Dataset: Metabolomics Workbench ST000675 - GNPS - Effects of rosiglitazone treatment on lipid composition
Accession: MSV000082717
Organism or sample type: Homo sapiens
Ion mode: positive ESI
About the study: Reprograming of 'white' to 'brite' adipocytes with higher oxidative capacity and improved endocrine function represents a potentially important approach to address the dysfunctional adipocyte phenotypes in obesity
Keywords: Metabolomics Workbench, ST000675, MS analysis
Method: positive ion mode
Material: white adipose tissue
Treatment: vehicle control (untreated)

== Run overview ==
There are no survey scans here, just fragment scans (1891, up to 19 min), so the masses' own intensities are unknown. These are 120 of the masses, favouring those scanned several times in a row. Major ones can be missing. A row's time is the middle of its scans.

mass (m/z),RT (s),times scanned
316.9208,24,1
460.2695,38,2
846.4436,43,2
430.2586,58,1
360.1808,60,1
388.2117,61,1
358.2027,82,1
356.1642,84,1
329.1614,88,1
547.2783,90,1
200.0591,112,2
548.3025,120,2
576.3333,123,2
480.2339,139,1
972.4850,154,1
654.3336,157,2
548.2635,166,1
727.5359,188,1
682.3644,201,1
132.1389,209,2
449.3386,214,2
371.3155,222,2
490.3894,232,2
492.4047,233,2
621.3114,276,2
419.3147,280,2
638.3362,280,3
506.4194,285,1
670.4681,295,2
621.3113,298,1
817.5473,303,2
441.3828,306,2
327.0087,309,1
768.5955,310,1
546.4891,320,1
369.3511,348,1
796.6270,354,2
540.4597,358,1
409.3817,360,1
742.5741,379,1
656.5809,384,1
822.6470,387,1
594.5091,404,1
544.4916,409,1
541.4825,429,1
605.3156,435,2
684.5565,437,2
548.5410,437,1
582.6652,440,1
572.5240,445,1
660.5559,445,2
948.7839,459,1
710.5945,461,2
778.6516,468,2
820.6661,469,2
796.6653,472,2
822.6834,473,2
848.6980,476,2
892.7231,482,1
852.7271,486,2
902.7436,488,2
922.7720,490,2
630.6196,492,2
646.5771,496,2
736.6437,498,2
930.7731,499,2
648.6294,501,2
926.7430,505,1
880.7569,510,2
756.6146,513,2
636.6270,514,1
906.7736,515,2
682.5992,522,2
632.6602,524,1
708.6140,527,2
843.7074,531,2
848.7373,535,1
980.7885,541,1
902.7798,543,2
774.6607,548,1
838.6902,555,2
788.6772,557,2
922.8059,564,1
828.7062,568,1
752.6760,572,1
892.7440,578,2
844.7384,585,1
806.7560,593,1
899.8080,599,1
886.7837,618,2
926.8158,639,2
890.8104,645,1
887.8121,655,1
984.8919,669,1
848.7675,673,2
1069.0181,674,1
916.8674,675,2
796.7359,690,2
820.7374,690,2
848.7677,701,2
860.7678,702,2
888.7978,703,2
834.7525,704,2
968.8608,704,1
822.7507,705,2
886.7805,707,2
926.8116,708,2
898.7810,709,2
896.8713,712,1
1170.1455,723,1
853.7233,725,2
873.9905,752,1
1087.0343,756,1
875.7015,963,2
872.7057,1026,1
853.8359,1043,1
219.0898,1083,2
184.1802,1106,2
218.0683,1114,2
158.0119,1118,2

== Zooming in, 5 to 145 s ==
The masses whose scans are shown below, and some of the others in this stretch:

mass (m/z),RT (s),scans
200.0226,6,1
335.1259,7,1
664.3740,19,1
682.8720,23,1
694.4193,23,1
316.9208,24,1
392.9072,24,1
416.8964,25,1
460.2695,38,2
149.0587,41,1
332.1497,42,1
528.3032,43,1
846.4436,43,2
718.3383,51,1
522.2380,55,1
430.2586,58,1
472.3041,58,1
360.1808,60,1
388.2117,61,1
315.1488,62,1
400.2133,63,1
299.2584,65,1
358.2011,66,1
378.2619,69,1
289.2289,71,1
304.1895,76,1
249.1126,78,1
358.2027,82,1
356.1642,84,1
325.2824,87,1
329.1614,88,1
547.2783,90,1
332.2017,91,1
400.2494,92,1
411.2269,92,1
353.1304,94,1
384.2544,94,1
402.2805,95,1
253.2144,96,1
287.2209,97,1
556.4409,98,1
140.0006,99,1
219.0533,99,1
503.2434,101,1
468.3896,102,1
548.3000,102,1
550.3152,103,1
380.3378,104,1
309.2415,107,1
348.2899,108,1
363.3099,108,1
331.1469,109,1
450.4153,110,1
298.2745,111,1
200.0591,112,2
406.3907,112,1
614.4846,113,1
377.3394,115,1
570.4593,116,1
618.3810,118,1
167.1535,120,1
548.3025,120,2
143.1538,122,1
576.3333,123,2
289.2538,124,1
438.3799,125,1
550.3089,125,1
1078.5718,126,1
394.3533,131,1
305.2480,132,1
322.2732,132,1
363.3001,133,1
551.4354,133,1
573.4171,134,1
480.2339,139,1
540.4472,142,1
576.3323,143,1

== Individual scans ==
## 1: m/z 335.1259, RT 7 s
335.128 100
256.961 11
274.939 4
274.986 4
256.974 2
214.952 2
The ion is C19H20NaO4+. Another ion of the same compound would help confirm this.

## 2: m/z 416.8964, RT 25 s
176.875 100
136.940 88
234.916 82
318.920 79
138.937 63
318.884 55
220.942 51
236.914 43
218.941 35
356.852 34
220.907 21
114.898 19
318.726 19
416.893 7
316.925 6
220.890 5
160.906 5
Likely inorganic or metal-containing ion.

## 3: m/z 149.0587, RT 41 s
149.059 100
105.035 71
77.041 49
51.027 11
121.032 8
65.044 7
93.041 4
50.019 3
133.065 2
Tentative composition C9H9O2+. Possibly formed in the source.

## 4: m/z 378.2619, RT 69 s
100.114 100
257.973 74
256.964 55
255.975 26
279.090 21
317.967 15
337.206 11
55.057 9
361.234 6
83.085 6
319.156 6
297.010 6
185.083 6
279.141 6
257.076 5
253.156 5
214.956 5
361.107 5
Tentative composition C22H36NO4+.

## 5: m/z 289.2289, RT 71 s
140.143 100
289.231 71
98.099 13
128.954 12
[M+H]+ of C18H28N2O: Bupivacaine, CCCCN1CCCCC1C(=O)Nc1c(C)cccc1C. Class: Carboxylic acids and derivatives.
Peak assignments: m/z 140.143 C9H18N+ (*C1CCCCN1CCCC) | m/z 289.231 precursor
Candidates for C18H28N2O [M+H]+, with the chance of each: Bupivacaine, CCCCN1CCCCC1C(=O)Nc1c(C)cccc1C, p=0.97 | something else, p=0.03

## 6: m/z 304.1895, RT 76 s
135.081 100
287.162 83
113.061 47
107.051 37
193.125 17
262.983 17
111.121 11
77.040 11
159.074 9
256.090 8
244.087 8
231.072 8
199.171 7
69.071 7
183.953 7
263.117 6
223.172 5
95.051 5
Losses from the precursor: NH3 to 287.162. Tentative formulas, best first: C18H26NO3+, score 0.84. Under C18H26NO3+: fragment formulas: 287.162 C18H23O3+, 223.172 C14H23O2+, 199.171 C12H23O2+, 135.081 C9H11O+, 113.061 C6H9O2+, 107.051 C7H7O+, 77.040 C6H5+, 69.071 C5H9+. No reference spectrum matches.

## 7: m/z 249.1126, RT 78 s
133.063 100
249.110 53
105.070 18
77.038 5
The ion is C14H17O4+.
Peak assignments: m/z 77.038 C6H5+ | m/z 105.070 C8H9+ | m/z 133.063 C9H9O+ | m/z 249.110 precursor

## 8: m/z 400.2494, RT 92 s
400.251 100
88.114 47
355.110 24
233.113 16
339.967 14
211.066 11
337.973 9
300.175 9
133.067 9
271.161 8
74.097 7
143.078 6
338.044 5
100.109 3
Small ions: 88.114 C5H14N+, 74.097 C4H12N+. No formula scored well. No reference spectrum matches.

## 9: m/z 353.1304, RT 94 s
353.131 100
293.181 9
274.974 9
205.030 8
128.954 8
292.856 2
Tentative composition C23H22KO+. Another ion of the same compound would help confirm this.

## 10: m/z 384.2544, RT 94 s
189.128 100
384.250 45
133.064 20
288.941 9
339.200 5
Tentative composition C24H34NO3+.
Peak assignments: m/z 133.064 C9H9O+ | m/z 189.128 C13H17O+ | m/z 384.250 precursor

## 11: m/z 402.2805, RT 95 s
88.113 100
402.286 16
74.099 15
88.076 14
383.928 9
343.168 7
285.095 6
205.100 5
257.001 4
Small ions: 88.113 C5H14N+, 88.076 C4H10NO+. Tentative formulas, best first: C28H36NO+, score 0.37. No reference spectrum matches.

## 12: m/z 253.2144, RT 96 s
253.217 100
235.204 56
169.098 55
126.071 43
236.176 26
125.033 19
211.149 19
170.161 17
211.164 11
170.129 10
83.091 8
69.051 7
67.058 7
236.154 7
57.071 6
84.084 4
Losses from the precursor: H2O to 235.204. Small ions: 57.071 C4H9+. No formula scored well. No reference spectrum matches.

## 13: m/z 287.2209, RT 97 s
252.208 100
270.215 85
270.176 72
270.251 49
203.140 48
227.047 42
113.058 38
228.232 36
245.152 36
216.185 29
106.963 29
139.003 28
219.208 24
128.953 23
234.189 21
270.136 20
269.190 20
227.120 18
No formula scored well. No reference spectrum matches.

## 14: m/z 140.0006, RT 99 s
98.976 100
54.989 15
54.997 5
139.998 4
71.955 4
Likely inorganic or metal-containing ion.

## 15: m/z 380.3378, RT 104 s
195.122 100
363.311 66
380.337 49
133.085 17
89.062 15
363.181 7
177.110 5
Likely 3,6,9,12-Tetraoxatetracosan-1-ol, CCCCCCCCCCCCOCCOCCOCCOCCO or a close isomer (C20H42O5, [M+NH4]+). Class: Organooxygen compounds.
Peak assignments: m/z 195.122 C8H19O5+ | m/z 363.311 C20H43O5+ | m/z 380.337 precursor

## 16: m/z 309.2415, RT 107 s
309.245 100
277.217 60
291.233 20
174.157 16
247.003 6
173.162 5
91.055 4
Formula only (level 4): C19H32O3, [M+H]+.
Peak assignments: m/z 91.055 C7H7+ | m/z 277.217 C18H29O2+ | m/z 291.233 C19H31O2+ | m/z 309.245 precursor

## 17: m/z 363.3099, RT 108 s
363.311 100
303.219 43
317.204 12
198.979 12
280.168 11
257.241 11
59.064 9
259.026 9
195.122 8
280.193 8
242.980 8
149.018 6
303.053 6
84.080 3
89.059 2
Comes out with scan 15, and together they fit one molecule, C20H42O5, as [M+NH4]+ there and [M+H]+ here. So this ion is probably C20H43O5+.

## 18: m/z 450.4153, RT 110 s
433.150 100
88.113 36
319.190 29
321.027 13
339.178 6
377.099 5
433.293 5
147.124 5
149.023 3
Small ions: 147.124 C5H15N4O+, 88.113 C5H14N+. No formula scored well. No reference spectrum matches.

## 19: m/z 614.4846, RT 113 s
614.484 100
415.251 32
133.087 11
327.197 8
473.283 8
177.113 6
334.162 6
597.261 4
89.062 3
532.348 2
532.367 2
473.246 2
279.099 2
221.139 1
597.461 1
Ion C31H68NO10+, likely [M+NH4]+ of C31H64O10; structure open.
Peak assignments: m/z 133.087 C6H13O3+ | m/z 177.113 C8H17O4+ | m/z 221.139 C10H21O5+ | m/z 415.251 C18H39O10+ | m/z 614.484 precursor
Candidates for C31H64O10 [M+NH4]+, with the chance of each: CCCCCCCCCCCCCOCCOCCOCCOCCOCCOCCOCCOCCOCCO, p=0.05 | CCCCCCCC(CCCCC)OCCOCCOCCOCCOCCOCCOCCOCCOCCO, p=0.05 | CCCCCCCCCCCC(C)OCCOCCOCCOCCOCCOCCOCCOCCOCCO (in silico), p=0.03 | something else, p=0.87

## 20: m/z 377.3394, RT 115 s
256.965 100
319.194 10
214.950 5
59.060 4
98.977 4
Tentative composition C20H45N2O4+. Another ion of the same compound would help confirm this. Much of the strong signal is not assigned to this ion.

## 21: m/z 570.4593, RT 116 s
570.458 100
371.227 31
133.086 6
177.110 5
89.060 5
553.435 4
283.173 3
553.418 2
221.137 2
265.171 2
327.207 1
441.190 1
Ion C29H64NO9+, likely [M+NH4]+ of C29H60O9; structure open. Class: Organooxygen compounds.
Peak assignments: m/z 89.060 C4H9O2+ | m/z 133.086 C6H13O3+ | m/z 221.137 C10H21O5+ | m/z 283.173 C12H27O7+ | m/z 371.227 C16H35O9+ | m/z 553.435 C29H61O9+ | m/z 570.458 precursor
Candidates for C29H60O9 [M+NH4]+, with the chance of each: CCCCCCCCCCCC(C)OCCOCCOCCOCCOCCOCCOCCOCCO, p=0.23 | CCCCCCCCCCCCCOCCOCCOCCOCCOCCOCCOCCOCCO, p=0.06 | CCCCCCC(CCCCCC)OCCOCCOCCOCCOCCOCCOCCOCCO (in silico), p=0.03 | something else, p=0.68

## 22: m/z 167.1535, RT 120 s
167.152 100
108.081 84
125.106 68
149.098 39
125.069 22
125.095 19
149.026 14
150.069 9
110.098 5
Losses from the precursor: C3H6 to 125.106, C3H9N to 108.081. No formula scored well. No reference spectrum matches.

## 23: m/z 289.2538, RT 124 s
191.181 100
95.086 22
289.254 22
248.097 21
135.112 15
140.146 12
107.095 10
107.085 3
The ion is C20H33O+.
Peak assignments: m/z 95.086 C7H11+ | m/z 191.181 C14H23+ | m/z 289.254 precursor

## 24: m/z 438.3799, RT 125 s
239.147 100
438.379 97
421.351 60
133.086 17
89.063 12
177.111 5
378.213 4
Ion C23H52NO6+, likely [M+NH4]+ of C23H48O6; structure open. Class: Organooxygen compounds.
Peak assignments: m/z 239.147 C10H23O6+ | m/z 421.351 C23H49O6+ | m/z 438.379 precursor
Candidates for C23H48O6 [M+NH4]+, with the chance of each: 2-[2-[2-[2-(2-tridecoxyethoxy)ethoxy]ethoxy]ethoxy]ethanol, CCCCCCCCCCCCCOCCOCCOCCOCCOCCO, p=0.20 | CCCCCCCCCCCC(C)OCCOCCOCCOCCOCCO (in silico), p=0.08 | CC(C)CC(C)CCCC(C)CCOCCOCCOCCOCCOCCO, p=0.03 | something else, p=0.69

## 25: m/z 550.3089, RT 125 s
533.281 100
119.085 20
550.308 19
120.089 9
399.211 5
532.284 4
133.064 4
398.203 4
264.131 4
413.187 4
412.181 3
Losses from the precursor: NH3 to 533.281. Tentative formulas, best first: C32H44N3O3S+, score 0.25; C32H41FN3O4+, score 0.10. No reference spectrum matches.

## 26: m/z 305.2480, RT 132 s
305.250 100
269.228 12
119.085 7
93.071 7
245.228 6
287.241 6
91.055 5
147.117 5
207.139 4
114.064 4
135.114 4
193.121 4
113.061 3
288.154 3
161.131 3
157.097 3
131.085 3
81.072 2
The ion is C20H33O2+.
Peak assignments: m/z 91.055 C7H7+ | m/z 93.071 C7H9+ | m/z 113.061 C6H9O2+ | m/z 119.085 C9H11+ | m/z 131.085 C10H11+ | m/z 147.117 C11H15+ | m/z 161.131 C12H17+ | m/z 193.121 C12H17O2+ | m/z 207.139 C13H19O2+ | m/z 245.228 C18H29+ | m/z 269.228 C20H29+ | m/z 305.250 precursor

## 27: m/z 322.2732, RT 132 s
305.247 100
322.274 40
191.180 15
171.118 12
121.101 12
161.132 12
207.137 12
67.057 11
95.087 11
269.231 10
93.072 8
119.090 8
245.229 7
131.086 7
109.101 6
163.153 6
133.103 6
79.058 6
The ion is C20H36NO2+.
Peak assignments: m/z 95.087 C7H11+ | m/z 109.101 C8H13+ | m/z 121.101 C9H13+ | m/z 131.086 C10H11+ | m/z 161.132 C12H17+ | m/z 171.118 C13H15+ | m/z 191.180 C14H23+ | m/z 207.137 C13H19O2+ | m/z 305.247 C20H33O2+ | m/z 322.274 precursor

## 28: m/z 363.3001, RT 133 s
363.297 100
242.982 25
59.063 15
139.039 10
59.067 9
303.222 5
The ion is C22H39N2O2+. Another ion of the same compound would help confirm this.

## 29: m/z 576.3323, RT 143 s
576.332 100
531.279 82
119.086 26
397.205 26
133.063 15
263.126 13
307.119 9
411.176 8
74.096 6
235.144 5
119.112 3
Losses from the precursor: C2H7N to 531.279. Small ions: 74.096 C4H12N+. No formula scored well. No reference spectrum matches.

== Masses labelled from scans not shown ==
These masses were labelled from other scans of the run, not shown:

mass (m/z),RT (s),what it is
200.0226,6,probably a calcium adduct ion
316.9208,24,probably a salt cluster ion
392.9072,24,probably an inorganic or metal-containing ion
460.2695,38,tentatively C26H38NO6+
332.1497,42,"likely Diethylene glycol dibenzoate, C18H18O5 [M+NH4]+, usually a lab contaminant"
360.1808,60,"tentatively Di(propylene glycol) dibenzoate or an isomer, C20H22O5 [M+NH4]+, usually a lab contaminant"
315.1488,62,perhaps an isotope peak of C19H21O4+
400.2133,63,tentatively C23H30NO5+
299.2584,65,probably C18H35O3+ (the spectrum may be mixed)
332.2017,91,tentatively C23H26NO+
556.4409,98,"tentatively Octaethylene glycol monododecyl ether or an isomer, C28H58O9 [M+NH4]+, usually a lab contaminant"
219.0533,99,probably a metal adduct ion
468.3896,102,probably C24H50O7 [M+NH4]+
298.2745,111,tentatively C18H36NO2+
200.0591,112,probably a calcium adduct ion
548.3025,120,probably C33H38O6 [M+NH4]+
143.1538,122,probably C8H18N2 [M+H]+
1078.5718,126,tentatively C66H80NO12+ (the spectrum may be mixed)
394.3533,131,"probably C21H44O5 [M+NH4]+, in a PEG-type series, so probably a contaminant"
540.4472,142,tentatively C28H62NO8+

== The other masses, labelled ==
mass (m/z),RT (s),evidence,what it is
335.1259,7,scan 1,probably C19H20NaO4+
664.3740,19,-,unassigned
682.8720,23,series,"probably an ethoxylated polymer, one of a series 44.026 Da apart in neutral mass"
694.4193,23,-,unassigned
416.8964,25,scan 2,probably an inorganic or metal-containing ion
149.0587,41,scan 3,tentatively C9H9O2+
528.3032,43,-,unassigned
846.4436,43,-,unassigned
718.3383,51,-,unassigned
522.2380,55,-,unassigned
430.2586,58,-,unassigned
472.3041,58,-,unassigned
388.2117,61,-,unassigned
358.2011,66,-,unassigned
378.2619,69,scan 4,tentatively C22H36NO4+
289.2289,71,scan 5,"Bupivacaine, C18H28N2O [M+H]+"
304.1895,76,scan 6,unassigned
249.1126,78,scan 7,C14H17O4+
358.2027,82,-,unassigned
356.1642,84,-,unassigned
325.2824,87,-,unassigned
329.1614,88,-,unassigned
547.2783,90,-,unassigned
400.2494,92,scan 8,unassigned
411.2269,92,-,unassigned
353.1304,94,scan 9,tentatively C23H22KO+
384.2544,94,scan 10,tentatively C24H34NO3+
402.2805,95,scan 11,unassigned
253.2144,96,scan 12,unassigned
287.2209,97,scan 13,unassigned
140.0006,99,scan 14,probably an inorganic or metal-containing ion
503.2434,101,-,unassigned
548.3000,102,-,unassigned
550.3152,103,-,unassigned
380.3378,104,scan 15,"likely 3,6,9,12-Tetraoxatetracosan-1-ol or an isomer, C20H42O5 [M+NH4]+, usually a lab contaminant"
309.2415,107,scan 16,probably C19H32O3 [M+H]+
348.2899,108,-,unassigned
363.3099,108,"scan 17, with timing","probably [M+H]+ of the molecule that gives 380.3378 (likely 3,6,9,12-Tetraoxatetracosan-1-ol or an isomer), usually a lab contaminant"
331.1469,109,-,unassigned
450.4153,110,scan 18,unassigned
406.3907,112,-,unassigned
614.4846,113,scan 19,"probably C31H64O10 [M+NH4]+, in a PEG-type series, so probably a contaminant"
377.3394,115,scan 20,tentatively C20H45N2O4+ (the spectrum may be mixed)
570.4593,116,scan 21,"probably C29H60O9 [M+NH4]+, in a PEG-type series, so probably a contaminant"
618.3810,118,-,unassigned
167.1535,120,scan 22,unassigned
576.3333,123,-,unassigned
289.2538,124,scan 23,C20H33O+
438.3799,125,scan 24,"probably C23H48O6 [M+NH4]+, in a PEG-type series, so probably a contaminant"
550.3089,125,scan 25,unassigned
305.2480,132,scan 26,C20H33O2+
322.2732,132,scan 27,C20H36NO2+
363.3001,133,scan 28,probably C22H39N2O2+
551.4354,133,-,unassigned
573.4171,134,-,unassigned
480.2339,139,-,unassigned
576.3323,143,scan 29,unassigned

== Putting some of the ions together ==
- At 104 s, 2 masses probably come from one molecule, likely 3,6,9,12-Tetraoxatetracosan-1-ol or an isomer (C20H42O5), usually a lab contaminant: 380.3378 [M+NH4]+ and 363.3099 [M+H]+.